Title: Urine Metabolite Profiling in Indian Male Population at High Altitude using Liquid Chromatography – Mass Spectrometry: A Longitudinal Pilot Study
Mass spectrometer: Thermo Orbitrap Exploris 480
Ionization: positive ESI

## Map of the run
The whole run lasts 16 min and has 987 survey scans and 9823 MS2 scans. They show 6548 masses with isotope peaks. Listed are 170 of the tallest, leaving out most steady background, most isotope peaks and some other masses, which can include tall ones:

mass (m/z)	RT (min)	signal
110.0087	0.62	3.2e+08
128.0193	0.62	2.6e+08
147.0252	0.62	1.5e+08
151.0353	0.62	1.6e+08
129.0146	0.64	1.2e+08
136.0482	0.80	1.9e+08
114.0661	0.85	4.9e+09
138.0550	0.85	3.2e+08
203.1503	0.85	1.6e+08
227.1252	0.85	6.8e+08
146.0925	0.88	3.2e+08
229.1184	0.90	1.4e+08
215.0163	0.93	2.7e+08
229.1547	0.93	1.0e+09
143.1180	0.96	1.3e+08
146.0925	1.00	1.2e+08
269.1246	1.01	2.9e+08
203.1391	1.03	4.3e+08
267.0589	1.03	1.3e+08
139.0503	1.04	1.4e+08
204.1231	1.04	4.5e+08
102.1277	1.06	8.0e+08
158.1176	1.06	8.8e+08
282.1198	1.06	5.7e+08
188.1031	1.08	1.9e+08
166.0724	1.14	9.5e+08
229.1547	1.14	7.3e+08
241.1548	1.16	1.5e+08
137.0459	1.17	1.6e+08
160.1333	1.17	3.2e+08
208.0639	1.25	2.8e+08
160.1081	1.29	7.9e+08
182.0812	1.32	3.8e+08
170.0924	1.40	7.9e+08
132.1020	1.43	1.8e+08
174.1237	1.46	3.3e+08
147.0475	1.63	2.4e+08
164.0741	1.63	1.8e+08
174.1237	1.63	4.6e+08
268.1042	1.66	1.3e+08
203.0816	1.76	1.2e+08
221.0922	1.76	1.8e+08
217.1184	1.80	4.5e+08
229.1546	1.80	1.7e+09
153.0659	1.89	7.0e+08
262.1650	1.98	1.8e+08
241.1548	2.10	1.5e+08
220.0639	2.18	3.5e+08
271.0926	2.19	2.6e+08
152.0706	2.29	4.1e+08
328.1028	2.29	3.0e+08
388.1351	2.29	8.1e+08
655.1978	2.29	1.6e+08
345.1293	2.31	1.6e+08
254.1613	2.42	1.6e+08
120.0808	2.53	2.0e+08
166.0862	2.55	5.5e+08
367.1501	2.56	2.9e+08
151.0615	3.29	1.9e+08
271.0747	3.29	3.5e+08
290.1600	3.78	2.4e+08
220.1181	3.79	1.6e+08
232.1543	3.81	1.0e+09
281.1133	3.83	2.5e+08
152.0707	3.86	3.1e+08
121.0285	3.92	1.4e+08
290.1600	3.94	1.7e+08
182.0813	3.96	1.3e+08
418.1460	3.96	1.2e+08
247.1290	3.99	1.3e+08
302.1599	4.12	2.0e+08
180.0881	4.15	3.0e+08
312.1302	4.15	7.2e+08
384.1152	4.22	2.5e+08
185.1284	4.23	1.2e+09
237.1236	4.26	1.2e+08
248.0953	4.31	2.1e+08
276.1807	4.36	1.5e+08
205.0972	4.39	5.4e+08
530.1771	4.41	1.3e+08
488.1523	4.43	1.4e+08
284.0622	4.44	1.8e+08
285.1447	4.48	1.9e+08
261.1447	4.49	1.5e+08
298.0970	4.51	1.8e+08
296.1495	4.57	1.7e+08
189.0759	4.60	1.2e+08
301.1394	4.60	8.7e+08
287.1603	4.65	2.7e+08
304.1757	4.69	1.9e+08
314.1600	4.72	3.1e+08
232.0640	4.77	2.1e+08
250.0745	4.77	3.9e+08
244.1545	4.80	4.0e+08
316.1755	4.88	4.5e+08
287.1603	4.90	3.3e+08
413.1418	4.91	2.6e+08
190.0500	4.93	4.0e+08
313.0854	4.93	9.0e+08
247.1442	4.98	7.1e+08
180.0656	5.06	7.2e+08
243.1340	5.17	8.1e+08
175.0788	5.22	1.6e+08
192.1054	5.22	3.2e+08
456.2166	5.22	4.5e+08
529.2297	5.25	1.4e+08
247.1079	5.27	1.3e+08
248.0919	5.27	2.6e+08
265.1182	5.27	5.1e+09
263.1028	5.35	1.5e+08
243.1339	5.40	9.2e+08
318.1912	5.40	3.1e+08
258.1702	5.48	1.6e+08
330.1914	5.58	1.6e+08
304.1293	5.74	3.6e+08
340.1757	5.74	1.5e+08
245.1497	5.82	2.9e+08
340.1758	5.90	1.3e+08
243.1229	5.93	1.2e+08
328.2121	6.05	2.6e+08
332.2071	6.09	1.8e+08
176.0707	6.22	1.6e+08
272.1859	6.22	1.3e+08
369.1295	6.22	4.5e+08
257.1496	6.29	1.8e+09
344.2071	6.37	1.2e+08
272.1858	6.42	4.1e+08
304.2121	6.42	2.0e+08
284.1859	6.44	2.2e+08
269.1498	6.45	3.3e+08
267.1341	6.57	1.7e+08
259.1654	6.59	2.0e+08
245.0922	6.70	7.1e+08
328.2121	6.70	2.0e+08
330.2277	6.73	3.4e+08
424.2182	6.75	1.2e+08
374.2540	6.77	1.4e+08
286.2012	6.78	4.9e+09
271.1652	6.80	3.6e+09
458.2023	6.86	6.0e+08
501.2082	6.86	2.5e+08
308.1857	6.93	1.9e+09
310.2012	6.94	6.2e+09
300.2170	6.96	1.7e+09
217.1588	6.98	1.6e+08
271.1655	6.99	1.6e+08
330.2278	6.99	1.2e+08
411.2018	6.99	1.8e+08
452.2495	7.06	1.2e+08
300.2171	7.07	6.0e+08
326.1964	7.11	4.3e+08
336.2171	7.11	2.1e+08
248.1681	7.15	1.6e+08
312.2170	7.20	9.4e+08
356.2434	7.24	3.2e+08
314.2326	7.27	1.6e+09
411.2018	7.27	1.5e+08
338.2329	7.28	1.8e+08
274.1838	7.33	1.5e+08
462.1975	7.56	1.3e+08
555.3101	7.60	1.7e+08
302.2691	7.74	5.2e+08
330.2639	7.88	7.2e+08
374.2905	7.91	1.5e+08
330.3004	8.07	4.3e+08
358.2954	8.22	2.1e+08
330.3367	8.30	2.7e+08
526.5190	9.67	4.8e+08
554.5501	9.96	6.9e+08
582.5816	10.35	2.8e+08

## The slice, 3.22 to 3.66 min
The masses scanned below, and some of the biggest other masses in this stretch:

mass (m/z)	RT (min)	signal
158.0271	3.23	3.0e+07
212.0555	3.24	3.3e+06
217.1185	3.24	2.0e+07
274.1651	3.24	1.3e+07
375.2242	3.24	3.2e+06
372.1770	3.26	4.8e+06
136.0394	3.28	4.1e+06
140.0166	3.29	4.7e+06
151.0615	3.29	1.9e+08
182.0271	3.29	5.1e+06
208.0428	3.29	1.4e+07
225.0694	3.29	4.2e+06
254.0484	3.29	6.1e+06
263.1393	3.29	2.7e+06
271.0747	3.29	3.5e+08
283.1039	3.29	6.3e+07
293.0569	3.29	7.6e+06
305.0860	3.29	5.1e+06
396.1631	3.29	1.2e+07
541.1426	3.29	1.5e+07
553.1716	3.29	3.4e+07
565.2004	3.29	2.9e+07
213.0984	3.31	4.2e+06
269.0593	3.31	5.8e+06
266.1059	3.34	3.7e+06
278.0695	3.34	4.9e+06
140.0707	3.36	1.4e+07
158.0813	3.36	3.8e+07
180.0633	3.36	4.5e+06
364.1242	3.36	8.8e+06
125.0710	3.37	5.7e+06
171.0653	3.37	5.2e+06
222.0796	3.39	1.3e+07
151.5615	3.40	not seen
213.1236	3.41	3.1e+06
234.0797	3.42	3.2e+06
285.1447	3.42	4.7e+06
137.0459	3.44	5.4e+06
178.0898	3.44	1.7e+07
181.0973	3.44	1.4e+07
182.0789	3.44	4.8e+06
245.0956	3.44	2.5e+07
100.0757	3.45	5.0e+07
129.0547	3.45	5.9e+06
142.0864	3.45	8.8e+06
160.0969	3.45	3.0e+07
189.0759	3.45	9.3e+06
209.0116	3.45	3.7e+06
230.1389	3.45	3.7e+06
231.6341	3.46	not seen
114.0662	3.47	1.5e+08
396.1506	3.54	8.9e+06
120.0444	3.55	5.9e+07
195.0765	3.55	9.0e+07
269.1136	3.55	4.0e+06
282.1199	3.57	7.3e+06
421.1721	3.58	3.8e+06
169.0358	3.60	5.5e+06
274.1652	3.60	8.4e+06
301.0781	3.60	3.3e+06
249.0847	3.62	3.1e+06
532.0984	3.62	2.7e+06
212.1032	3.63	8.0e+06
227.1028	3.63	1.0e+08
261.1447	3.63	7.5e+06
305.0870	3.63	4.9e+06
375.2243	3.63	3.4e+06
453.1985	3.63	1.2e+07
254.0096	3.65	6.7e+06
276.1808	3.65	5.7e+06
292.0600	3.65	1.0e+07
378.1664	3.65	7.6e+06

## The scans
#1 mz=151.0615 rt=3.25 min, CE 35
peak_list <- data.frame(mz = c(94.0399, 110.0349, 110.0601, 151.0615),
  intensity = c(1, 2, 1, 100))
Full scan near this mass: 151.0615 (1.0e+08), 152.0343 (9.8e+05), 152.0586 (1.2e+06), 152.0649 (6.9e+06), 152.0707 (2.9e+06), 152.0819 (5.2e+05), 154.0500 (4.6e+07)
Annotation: Ion formula C6H7N4O+; adduct and structure open.
Peak assignments: 94.0399 C4H4N3+ (loss of C2H3NO); 110.0349 C4H4N3O+ (loss of C2H3N); 151.0615 precursor

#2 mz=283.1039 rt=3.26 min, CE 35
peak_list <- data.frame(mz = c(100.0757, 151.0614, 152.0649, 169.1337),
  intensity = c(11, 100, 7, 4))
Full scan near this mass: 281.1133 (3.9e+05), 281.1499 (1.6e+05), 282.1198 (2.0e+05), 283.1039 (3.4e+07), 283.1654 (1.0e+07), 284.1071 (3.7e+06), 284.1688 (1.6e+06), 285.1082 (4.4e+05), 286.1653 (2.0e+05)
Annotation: Ion C11H15N4O5+, likely [M+H]+ of C11H14N4O5; structure open.
Peak assignments: 100.0757 C5H10NO+; 151.0614 C6H7N4O+

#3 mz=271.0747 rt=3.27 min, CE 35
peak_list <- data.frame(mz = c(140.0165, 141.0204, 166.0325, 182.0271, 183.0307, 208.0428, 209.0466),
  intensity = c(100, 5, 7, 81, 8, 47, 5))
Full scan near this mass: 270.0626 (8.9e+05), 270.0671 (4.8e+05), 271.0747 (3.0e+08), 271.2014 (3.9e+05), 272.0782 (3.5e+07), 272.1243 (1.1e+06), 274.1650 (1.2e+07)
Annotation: Ion formula C11H15N2O4S+; adduct and structure open. Class: Carboxylic acids and derivatives.
Peak assignments: 140.0165 C6H6NOS+; 166.0325 C8H8NOS+; 182.0271 C8H8NO2S+ (loss of C3H7NO2); 208.0428 C10H10NO2S+ (loss of CH5NO2)

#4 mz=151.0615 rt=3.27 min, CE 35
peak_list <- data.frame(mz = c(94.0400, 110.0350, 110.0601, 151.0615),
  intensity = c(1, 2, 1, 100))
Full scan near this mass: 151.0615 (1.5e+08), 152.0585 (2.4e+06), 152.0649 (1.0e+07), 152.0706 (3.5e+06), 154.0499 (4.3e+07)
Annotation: Ion formula C6H7N4O+; adduct and structure open.
Peak assignments: 94.0400 C4H4N3+ (loss of C2H3NO); 110.0350 C4H4N3O+ (loss of C2H3N); 151.0615 precursor

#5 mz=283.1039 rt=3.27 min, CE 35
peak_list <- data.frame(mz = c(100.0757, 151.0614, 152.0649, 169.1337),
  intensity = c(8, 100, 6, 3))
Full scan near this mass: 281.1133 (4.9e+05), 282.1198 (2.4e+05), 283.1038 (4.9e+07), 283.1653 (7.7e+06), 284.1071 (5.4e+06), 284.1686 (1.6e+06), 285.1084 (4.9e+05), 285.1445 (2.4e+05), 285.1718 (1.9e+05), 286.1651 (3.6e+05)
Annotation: Ion C11H15N4O5+, likely [M+H]+ of C11H14N4O5; structure open.
Peak assignments: 100.0757 C5H10NO+; 151.0614 C6H7N4O+

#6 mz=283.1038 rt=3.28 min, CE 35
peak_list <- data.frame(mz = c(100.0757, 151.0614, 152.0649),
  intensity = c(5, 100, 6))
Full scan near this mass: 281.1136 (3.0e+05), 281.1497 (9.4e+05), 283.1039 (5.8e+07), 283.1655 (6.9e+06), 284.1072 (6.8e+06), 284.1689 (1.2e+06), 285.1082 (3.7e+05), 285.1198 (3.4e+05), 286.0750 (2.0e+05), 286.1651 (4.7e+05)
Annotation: Ion C11H15N4O5+, likely [M+H]+ of C11H14N4O5; structure open.
Peak assignments: 100.0757 C5H10NO+; 151.0614 C6H7N4O+

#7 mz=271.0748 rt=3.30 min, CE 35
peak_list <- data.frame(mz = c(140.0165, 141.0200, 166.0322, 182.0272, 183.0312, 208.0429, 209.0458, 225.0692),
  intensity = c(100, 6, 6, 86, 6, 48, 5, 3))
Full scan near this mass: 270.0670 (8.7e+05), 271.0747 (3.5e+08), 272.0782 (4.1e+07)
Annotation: Ion formula C11H15N2O4S+; adduct and structure open. Class: Carboxylic acids and derivatives.
Peak assignments: 140.0165 C6H6NOS+; 166.0322 C8H8NOS+; 182.0272 C8H8NO2S+ (loss of C3H7NO2); 208.0429 C10H10NO2S+ (loss of CH5NO2)

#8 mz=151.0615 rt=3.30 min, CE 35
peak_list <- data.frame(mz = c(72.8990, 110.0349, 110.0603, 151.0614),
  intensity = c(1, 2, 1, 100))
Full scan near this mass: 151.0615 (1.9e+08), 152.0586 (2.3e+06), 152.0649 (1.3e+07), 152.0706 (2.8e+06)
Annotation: Ion formula C6H7N4O+; adduct and structure open.
Peak assignments: 110.0349 C4H4N3O+ (loss of C2H3N); 151.0614 precursor

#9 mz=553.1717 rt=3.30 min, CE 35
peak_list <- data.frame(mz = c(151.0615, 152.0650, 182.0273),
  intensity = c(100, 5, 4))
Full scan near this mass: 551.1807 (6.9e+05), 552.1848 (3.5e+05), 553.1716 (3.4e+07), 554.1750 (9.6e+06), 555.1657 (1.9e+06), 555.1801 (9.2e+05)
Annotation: By mass alone: 151.0615 C6H7N4O+. Ranked ion formulas (unconfirmed): C22H29N6O9S+, score 0.09. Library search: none.

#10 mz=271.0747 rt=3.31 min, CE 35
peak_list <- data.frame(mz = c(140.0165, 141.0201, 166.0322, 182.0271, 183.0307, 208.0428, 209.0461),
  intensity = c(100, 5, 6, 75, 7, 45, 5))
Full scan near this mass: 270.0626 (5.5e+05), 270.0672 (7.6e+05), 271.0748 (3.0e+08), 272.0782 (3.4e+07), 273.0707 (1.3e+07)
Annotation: Ion formula C11H15N2O4S+; adduct and structure open. Class: Carboxylic acids and derivatives.
Peak assignments: 140.0165 C6H6NOS+; 166.0322 C8H8NOS+; 182.0271 C8H8NO2S+ (loss of C3H7NO2); 208.0428 C10H10NO2S+ (loss of CH5NO2)

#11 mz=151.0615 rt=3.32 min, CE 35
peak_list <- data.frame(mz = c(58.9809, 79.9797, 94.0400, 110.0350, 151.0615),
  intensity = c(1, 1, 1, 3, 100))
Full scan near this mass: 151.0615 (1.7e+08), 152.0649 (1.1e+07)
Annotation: Ion formula C6H7N4O+; adduct and structure open.
Peak assignments: 94.0400 C4H4N3+ (loss of C2H3NO); 110.0350 C4H4N3O+ (loss of C2H3N); 151.0615 precursor

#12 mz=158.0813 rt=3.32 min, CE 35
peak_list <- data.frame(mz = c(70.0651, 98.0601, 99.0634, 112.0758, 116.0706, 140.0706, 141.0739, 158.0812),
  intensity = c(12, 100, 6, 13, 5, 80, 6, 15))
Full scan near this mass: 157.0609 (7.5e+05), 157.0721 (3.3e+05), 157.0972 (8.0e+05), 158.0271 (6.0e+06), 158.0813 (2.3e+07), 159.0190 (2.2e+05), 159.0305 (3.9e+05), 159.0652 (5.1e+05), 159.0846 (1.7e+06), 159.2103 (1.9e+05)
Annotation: Ion formula C7H12NO3+; adduct and structure open.
Peak assignments: 70.0651 C4H8N+ (loss of C3H4O3); 98.0601 C5H8NO+ (loss of C2H4O2); 112.0758 C6H10NO+ (loss of CH2O2); 116.0706 C5H10NO2+ (loss of C2H2O); 140.0706 C7H10NO2+ (loss of H2O); 158.0812 precursor

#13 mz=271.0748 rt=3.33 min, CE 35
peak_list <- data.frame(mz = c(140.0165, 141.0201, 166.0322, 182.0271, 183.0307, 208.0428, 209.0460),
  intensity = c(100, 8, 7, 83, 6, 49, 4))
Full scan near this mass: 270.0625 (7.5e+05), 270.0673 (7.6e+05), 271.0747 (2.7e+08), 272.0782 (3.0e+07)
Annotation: Ion formula C11H15N2O4S+; adduct and structure open. Class: Carboxylic acids and derivatives.
Peak assignments: 140.0165 C6H6NOS+; 166.0322 C8H8NOS+; 182.0271 C8H8NO2S+ (loss of C3H7NO2); 208.0428 C10H10NO2S+ (loss of CH5NO2)

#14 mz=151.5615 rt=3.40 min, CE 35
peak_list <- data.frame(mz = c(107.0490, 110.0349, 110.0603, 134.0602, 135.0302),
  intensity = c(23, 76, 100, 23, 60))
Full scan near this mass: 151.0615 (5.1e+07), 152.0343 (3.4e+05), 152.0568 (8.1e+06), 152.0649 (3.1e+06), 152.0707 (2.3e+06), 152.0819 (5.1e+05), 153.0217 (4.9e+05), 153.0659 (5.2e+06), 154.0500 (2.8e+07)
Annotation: No confident formula. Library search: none.

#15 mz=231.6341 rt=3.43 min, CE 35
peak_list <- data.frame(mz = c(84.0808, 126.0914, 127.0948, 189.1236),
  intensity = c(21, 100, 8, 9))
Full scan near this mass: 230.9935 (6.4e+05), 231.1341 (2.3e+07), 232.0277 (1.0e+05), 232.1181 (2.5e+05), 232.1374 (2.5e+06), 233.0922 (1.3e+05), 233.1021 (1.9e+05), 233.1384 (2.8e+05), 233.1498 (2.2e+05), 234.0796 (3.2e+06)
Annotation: No confident formula. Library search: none.

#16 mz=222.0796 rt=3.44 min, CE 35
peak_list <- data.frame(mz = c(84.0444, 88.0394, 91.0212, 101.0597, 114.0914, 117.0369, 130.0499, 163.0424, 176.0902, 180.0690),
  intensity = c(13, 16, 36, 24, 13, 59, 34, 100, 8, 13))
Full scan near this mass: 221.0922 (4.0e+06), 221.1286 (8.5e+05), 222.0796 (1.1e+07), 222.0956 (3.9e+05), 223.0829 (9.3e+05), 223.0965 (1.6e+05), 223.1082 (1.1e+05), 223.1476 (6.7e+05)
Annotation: [M+H]+ of C8H15NO4S, probably N-Acetyl-S- (3-hydroxypropyl)-cysteine, CC(=O)NC(CSCCCO)C(=O)O. Class: Carboxylic acids and derivatives.
Ranked candidates for C8H15NO4S [M+H]+: N-Acetyl-S- (3-hydroxypropyl)-cysteine, CC(=O)NC(CSCCCO)C(=O)O: 0.71; N-Acetyl-S-(2-hydroxypropyl)-cysteine, CC(=O)NC(CSCC(C)O)C(=O)O: 0.04; not listed: 0.25
Peak assignments: 84.0444 C4H6NO+; 88.0394 C3H6NO2+; 91.0212 C3H7OS+; 101.0597 C5H9O2+; 114.0914 C6H12NO+; 117.0369 C5H9OS+; 130.0499 C5H8NO3+ from *CC(NC(C)=O)C(=O)O; 163.0424 C6H11O3S+ from *C(CSCCCO)C(=O)O; 180.0690 C6H14NO3S+ (loss of C2H2O)

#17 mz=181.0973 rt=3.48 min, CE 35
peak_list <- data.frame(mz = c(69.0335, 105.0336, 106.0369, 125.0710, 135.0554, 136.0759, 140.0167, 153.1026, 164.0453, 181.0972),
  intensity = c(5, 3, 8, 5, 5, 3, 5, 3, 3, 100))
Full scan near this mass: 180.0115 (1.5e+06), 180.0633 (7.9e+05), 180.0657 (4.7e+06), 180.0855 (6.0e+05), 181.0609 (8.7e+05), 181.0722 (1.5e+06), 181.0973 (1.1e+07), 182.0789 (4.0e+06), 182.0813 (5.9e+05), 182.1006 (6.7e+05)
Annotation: Ion formula C9H13N2O2+; adduct and structure open. Another ion of the same compound would help confirm this.
Peak assignments: 69.0335 C4H5O+; 105.0336 C7H5O+ (loss of C2H8N2O); 125.0710 C6H9N2O+ (loss of C3H4O); 135.0554 C7H7N2O+ (loss of C2H6O); 136.0759 C8H10NO+ (loss of CH3NO); 153.1026 C8H13N2O+ (loss of CO); 181.0972 precursor

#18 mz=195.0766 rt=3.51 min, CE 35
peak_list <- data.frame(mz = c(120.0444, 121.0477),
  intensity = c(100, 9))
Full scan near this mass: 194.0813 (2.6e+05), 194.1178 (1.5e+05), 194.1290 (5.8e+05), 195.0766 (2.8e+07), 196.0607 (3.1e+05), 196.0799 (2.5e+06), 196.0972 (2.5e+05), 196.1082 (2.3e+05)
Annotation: Best structure, with high confidence: 4-Aminohippuric acid, Nc1ccc(C(=O)NCC(=O)O)cc1 (C9H10N2O3, [M+H]+).
Ranked candidates for C9H10N2O3 [M+H]+: 4-Aminohippuric acid, Nc1ccc(C(=O)NCC(=O)O)cc1: 0.94; not listed: 0.06
Peak assignments: 120.0444 C7H6NO+ from *C(=O)c1ccc(N)cc1

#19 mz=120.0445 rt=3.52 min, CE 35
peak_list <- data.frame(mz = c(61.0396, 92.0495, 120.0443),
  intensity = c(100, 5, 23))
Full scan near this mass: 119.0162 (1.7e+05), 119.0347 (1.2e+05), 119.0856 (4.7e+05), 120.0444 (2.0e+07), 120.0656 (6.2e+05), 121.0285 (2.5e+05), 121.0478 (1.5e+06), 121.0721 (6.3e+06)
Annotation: Elutes with scan 18, which has this ion among its fragments, so it may be a piece formed before the scan. Without that clue: Ion formula C7H6NO+; adduct and structure open. Possibly formed in the source. Much of the strong signal is not assigned to this ion.

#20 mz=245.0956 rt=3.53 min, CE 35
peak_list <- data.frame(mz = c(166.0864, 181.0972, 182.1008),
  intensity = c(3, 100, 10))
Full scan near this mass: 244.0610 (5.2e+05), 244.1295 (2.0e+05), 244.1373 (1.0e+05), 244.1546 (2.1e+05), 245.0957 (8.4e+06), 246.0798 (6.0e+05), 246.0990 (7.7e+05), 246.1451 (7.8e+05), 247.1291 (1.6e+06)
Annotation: [M+H]+ of C10H16N2O3S; a weak lead is Cyclo(L-Pro-OMet), C[S+]([O-])CCC1NC(=O)C2CCCN2C1=O or something close to it. Class: Carboxylic acids and derivatives.
Peak assignments: 181.0972 C9H13N2O2+ (loss of CH4OS)

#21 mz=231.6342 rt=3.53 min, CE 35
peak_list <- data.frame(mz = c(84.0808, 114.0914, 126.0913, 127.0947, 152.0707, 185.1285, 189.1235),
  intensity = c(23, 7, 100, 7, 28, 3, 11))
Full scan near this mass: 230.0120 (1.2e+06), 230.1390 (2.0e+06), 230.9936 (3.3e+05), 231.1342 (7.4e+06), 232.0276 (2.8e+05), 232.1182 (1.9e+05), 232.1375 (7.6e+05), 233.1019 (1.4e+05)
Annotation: No confident formula. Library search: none.

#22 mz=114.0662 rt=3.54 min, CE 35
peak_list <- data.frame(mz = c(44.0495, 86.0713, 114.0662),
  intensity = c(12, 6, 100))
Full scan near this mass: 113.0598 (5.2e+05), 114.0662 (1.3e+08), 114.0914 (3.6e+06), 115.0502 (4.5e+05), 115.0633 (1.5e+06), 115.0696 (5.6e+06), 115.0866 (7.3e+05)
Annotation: [M+H]+ of C4H7N3O, probably Creatinine, CN1CC(=O)NC1=N.
Ranked candidates for C4H7N3O [M+H]+: Creatinine, CN1CC(=O)NC1=N: 0.85; not listed: 0.15
Peak assignments: 44.0495 C2H6N+ (loss of C2H2N2O); 86.0713 C3H8N3+ (loss of CO); 114.0662 precursor

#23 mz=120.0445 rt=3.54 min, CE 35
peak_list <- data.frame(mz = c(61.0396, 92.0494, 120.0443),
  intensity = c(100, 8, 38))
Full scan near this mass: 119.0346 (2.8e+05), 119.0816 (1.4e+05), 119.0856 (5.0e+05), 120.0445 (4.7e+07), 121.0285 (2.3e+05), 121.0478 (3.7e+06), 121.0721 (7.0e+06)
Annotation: Elutes with scan 18, which has this ion among its fragments, so it may be a piece broken off in the ion source. From this scan alone: Ion formula C7H6NO+; adduct and structure open. Possibly formed in the source. Much of the strong signal is not assigned to this ion.

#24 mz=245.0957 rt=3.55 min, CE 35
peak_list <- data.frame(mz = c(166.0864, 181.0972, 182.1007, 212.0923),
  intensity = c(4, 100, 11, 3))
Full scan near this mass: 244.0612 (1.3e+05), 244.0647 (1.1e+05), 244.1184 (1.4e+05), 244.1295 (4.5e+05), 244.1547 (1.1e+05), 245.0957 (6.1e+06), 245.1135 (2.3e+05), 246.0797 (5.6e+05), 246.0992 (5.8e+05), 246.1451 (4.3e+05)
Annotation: [M+H]+ of C10H16N2O3S; a weak lead is Cyclo(L-Pro-OMet), C[S+]([O-])CCC1NC(=O)C2CCCN2C1=O or something close to it. Class: Carboxylic acids and derivatives.
Peak assignments: 166.0864 C9H12NO2+ (loss of CH5NOS); 181.0972 C9H13N2O2+ (loss of CH4OS)

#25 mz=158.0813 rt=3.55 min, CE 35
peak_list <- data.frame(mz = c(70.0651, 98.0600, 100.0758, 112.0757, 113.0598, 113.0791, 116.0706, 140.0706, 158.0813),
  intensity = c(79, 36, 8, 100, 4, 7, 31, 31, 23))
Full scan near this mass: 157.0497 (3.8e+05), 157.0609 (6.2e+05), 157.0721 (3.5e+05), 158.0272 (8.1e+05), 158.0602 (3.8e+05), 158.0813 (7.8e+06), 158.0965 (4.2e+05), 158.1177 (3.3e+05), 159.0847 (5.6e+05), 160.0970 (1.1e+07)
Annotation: [M+H]+ of C7H11NO3, probably N-acetylproline, CC(=O)N1CCCC1C(=O)O. Class: Carboxylic acids and derivatives.
Ranked candidates for C7H11NO3 [M+H]+: N-acetylproline, CC(=O)N1CCCC1C(=O)O: 0.80; not listed: 0.20
Peak assignments: 70.0651 C4H8N+ pyrrolinium (proline/pyrrolidine immonium); 98.0600 C5H8NO+ (loss of C2H4O2); 100.0758 C5H10NO+ (loss of C2H2O2); 112.0757 C6H10NO+ (loss of CH2O2); 113.0598 C6H9O2+ (loss of CH3NO); 116.0706 C5H10NO2+ (loss of C2H2O); 140.0706 C7H10NO2+ (loss of H2O); 158.0813 precursor

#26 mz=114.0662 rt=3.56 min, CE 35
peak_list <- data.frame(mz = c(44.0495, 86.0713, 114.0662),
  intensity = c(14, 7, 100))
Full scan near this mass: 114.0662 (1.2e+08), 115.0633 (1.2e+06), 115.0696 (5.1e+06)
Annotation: [M+H]+ of C4H7N3O, probably Creatinine, CN1CC(=O)NC1=N.
Ranked candidates for C4H7N3O [M+H]+: Creatinine, CN1CC(=O)NC1=N: 0.85; not listed: 0.15
Peak assignments: 44.0495 C2H6N+ (loss of C2H2N2O); 86.0713 C3H8N3+ (loss of CO); 114.0662 precursor

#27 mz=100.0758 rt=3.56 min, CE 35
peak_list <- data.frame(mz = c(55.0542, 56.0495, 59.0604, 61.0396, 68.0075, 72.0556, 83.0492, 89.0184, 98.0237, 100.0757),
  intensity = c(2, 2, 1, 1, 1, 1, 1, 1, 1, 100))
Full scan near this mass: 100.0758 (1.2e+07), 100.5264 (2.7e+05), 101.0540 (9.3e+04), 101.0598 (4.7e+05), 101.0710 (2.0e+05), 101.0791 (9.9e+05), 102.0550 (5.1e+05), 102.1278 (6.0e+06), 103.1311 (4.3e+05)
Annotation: Ion formula C5H10NO+; adduct and structure open.

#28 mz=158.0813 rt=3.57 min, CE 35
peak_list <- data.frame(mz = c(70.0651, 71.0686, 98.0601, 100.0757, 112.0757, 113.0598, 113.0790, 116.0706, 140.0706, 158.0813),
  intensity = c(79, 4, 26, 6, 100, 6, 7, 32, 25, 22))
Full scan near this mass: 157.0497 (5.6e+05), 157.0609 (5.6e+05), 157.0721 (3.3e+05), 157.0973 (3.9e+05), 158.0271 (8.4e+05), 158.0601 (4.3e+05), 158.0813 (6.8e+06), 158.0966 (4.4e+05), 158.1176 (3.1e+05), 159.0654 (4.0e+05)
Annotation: [M+H]+ of C7H11NO3, probably N-acetylproline, CC(=O)N1CCCC1C(=O)O. Class: Carboxylic acids and derivatives.
Ranked candidates for C7H11NO3 [M+H]+: N-acetylproline, CC(=O)N1CCCC1C(=O)O: 0.80; not listed: 0.20
Peak assignments: 70.0651 C4H8N+ pyrrolinium (proline/pyrrolidine immonium); 98.0601 C5H8NO+ (loss of C2H4O2); 100.0757 C5H10NO+ (loss of C2H2O2); 112.0757 C6H10NO+ (loss of CH2O2); 113.0598 C6H9O2+ (loss of CH3NO); 116.0706 C5H10NO2+ (loss of C2H2O); 140.0706 C7H10NO2+ (loss of H2O); 158.0813 precursor

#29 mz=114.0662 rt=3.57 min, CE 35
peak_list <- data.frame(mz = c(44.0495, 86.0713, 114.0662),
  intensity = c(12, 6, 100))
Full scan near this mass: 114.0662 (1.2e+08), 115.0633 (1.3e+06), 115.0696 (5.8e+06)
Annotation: [M+H]+ of C4H7N3O, probably Creatinine, CN1CC(=O)NC1=N.
Ranked candidates for C4H7N3O [M+H]+: Creatinine, CN1CC(=O)NC1=N: 0.85; not listed: 0.15
Peak assignments: 44.0495 C2H6N+ (loss of C2H2N2O); 86.0713 C3H8N3+ (loss of CO); 114.0662 precursor

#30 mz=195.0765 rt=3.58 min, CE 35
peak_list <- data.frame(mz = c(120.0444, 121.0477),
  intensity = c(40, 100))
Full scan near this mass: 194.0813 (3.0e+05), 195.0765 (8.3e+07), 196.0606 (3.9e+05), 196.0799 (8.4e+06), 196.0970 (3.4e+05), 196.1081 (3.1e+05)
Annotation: [M+H]+ of C9H10N2O3, probably 4-Aminohippuric acid, Nc1ccc(C(=O)NCC(=O)O)cc1. Much of the strong signal is not assigned to this ion.

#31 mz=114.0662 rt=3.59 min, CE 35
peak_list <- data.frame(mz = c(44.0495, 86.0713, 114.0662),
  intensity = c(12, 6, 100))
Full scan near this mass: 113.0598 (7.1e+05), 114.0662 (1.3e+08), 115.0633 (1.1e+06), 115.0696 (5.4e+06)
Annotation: [M+H]+ of C4H7N3O, probably Creatinine, CN1CC(=O)NC1=N.
Ranked candidates for C4H7N3O [M+H]+: Creatinine, CN1CC(=O)NC1=N: 0.85; not listed: 0.15
Peak assignments: 44.0495 C2H6N+ (loss of C2H2N2O); 86.0713 C3H8N3+ (loss of CO); 114.0662 precursor

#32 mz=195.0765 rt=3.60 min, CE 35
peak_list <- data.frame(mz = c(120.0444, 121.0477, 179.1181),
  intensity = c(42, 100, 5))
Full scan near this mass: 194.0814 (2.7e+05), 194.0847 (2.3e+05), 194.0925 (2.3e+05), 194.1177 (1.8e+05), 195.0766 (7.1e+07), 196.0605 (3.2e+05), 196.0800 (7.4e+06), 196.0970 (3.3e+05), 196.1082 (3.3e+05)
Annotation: [M+H]+ of C9H10N2O3, probably 4-Aminohippuric acid, Nc1ccc(C(=O)NCC(=O)O)cc1. Much of the strong signal is not assigned to this ion.

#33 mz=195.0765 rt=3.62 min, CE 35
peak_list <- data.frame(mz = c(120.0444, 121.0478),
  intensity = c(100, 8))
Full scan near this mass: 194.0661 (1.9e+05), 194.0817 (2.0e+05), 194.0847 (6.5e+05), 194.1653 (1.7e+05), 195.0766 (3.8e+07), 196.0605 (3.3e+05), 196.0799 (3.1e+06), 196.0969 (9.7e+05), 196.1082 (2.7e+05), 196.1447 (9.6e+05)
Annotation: [M+H]+ of C9H10N2O3, probably 4-Aminohippuric acid, Nc1ccc(C(=O)NCC(=O)O)cc1. Class: Benzene and substituted derivatives.
Ranked candidates for C9H10N2O3 [M+H]+: 4-Aminohippuric acid, Nc1ccc(C(=O)NCC(=O)O)cc1: 0.74; not listed: 0.26
Peak assignments: 120.0444 C7H6NO+ from *C(=O)c1ccc(N)cc1

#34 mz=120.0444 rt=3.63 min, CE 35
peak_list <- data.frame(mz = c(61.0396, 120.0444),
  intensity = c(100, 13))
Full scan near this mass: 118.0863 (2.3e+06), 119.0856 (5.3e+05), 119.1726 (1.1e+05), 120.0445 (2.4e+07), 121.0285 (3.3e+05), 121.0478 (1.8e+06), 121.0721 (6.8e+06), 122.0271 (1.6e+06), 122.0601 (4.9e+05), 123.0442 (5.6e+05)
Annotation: Comes out with scan 18, which has this ion among its fragments, so it may be a piece formed before the scan. Without that clue: Ion formula C7H6NO+; adduct and structure open. Possibly formed in the source. Much of the strong signal is not assigned to this ion.

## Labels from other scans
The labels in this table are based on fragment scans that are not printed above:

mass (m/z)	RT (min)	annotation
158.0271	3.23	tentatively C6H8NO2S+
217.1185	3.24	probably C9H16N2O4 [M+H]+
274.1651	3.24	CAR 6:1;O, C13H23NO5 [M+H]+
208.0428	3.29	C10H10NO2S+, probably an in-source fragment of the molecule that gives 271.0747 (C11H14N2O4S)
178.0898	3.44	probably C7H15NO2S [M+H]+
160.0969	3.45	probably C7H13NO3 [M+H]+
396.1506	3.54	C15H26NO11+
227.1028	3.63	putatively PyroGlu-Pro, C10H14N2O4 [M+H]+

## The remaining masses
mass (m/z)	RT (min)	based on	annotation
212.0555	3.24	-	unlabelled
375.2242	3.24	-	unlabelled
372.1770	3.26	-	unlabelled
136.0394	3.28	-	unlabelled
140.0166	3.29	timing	probably an in-source fragment of the molecule that gives 271.0747 (C11H14N2O4S)
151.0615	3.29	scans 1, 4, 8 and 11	C6H7N4O+
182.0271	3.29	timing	probably an in-source fragment of the molecule that gives 271.0747 (C11H14N2O4S)
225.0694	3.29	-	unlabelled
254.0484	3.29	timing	probably [M+H-NH3]+ of the molecule that gives 271.0747 (C11H14N2O4S)
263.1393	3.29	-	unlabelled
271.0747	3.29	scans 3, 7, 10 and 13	C11H15N2O4S+, which with 293.0569, 541.1426, 254.0484, 140.0166, 182.0271 and 208.0428 fits [M+H]+ of C11H14N2O4S
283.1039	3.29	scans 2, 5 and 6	probably C11H14N4O5 [M+H]+
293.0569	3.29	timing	probably [M+Na]+ of the molecule that gives 271.0747 (C11H14N2O4S)
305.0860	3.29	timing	probably [M+Na]+ of the molecule that gives 283.1039 (C11H14N4O5)
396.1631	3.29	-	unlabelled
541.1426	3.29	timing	probably [2M+H]+ of the molecule that gives 271.0747 (C11H14N2O4S)
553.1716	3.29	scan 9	unlabelled
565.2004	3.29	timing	probably [2M+H]+ of the molecule that gives 283.1039 (C11H14N4O5)
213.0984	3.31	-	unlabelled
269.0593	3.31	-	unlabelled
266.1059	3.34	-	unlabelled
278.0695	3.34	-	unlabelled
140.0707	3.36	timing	probably [M+H-H2O]+ of the molecule that gives 158.0813 (likely N-acetylproline)
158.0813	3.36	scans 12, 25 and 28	likely N-acetylproline, C7H11NO3 [M+H]+
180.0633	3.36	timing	probably [M+Na]+ of the molecule that gives 158.0813 (likely N-acetylproline)
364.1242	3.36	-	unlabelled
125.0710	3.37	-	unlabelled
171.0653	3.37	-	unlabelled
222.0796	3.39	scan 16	likely N-Acetyl-S- (3-hydroxypropyl)-cysteine, C8H15NO4S [M+H]+
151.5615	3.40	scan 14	unlabelled
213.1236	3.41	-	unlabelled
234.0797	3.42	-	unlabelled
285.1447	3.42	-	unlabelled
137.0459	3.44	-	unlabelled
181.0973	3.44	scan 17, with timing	C9H13N2O2+, probably an in-source fragment of the molecule that gives 245.0956 (tentatively Cyclo(L-Pro-OMet) or an isomer)
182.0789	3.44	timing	probably [M+Na]+ of the molecule that gives 160.0969 (C7H13NO3)
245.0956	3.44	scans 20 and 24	tentatively Cyclo(L-Pro-OMet) or an isomer, C10H16N2O3S [M+H]+
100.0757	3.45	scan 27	probably C5H10NO+
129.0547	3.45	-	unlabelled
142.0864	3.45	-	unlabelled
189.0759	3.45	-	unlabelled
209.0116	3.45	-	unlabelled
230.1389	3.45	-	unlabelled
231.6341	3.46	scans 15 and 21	unlabelled
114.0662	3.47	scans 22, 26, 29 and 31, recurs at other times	likely Creatinine, C4H7N3O [M+H]+ (perhaps background, or a peak's tail)
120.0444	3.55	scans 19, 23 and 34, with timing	C7H6NO+, probably an in-source fragment of the molecule that gives 195.0765 (4-Aminohippuric acid)
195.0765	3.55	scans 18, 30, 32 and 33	4-Aminohippuric acid, C9H10N2O3 [M+H]+
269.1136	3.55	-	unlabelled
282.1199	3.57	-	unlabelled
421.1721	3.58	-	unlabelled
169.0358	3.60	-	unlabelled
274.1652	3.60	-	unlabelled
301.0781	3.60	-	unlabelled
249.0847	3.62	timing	probably [M+Na]+ of the molecule that gives 227.1028 (putatively PyroGlu-Pro)
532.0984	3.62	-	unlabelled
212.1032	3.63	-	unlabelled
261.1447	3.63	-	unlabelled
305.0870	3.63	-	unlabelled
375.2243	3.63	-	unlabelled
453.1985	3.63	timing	probably [2M+H]+ of the molecule that gives 227.1028 (putatively PyroGlu-Pro)
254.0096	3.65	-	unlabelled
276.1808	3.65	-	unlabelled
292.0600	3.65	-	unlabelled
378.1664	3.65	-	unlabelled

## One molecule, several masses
- At 3.29 min, 3 masses probably come from one molecule, C11H14N4O5: 283.1039 [M+H]+, 305.0860 [M+Na]+ and 565.2004 [2M+H]+.
- At 3.29 min, 7 masses probably come from one molecule, C11H14N2O4S: 271.0747 [M+H]+, 293.0569 [M+Na]+, 541.1426 [2M+H]+, 254.0484 [M+H-NH3]+, 140.0166 fragment, 182.0271 fragment and 208.0428 fragment.
- At 3.36 min, 3 masses probably come from one molecule, likely N-acetylproline (C7H11NO3): 158.0813 [M+H]+, 180.0633 [M+Na]+ and 140.0707 [M+H-H2O]+.
- At 3.44 min, 2 masses probably come from one molecule, tentatively Cyclo(L-Pro-OMet) or an isomer (C10H16N2O3S): 245.0956 [M+H]+ and 181.0973 fragment.
- At 3.45 min, 2 masses probably come from one molecule, C7H13NO3: 160.0969 [M+H]+ and 182.0789 [M+Na]+.
- At 3.55 min, 2 masses probably come from one molecule, 4-Aminohippuric acid (C9H10N2O3): 195.0765 [M+H]+ and 120.0444 fragment.
- At 3.63 min, 3 masses probably come from one molecule, putatively PyroGlu-Pro (C10H14N2O4): 227.1028 [M+H]+, 249.0847 [M+Na]+ and 453.1985 [2M+H]+.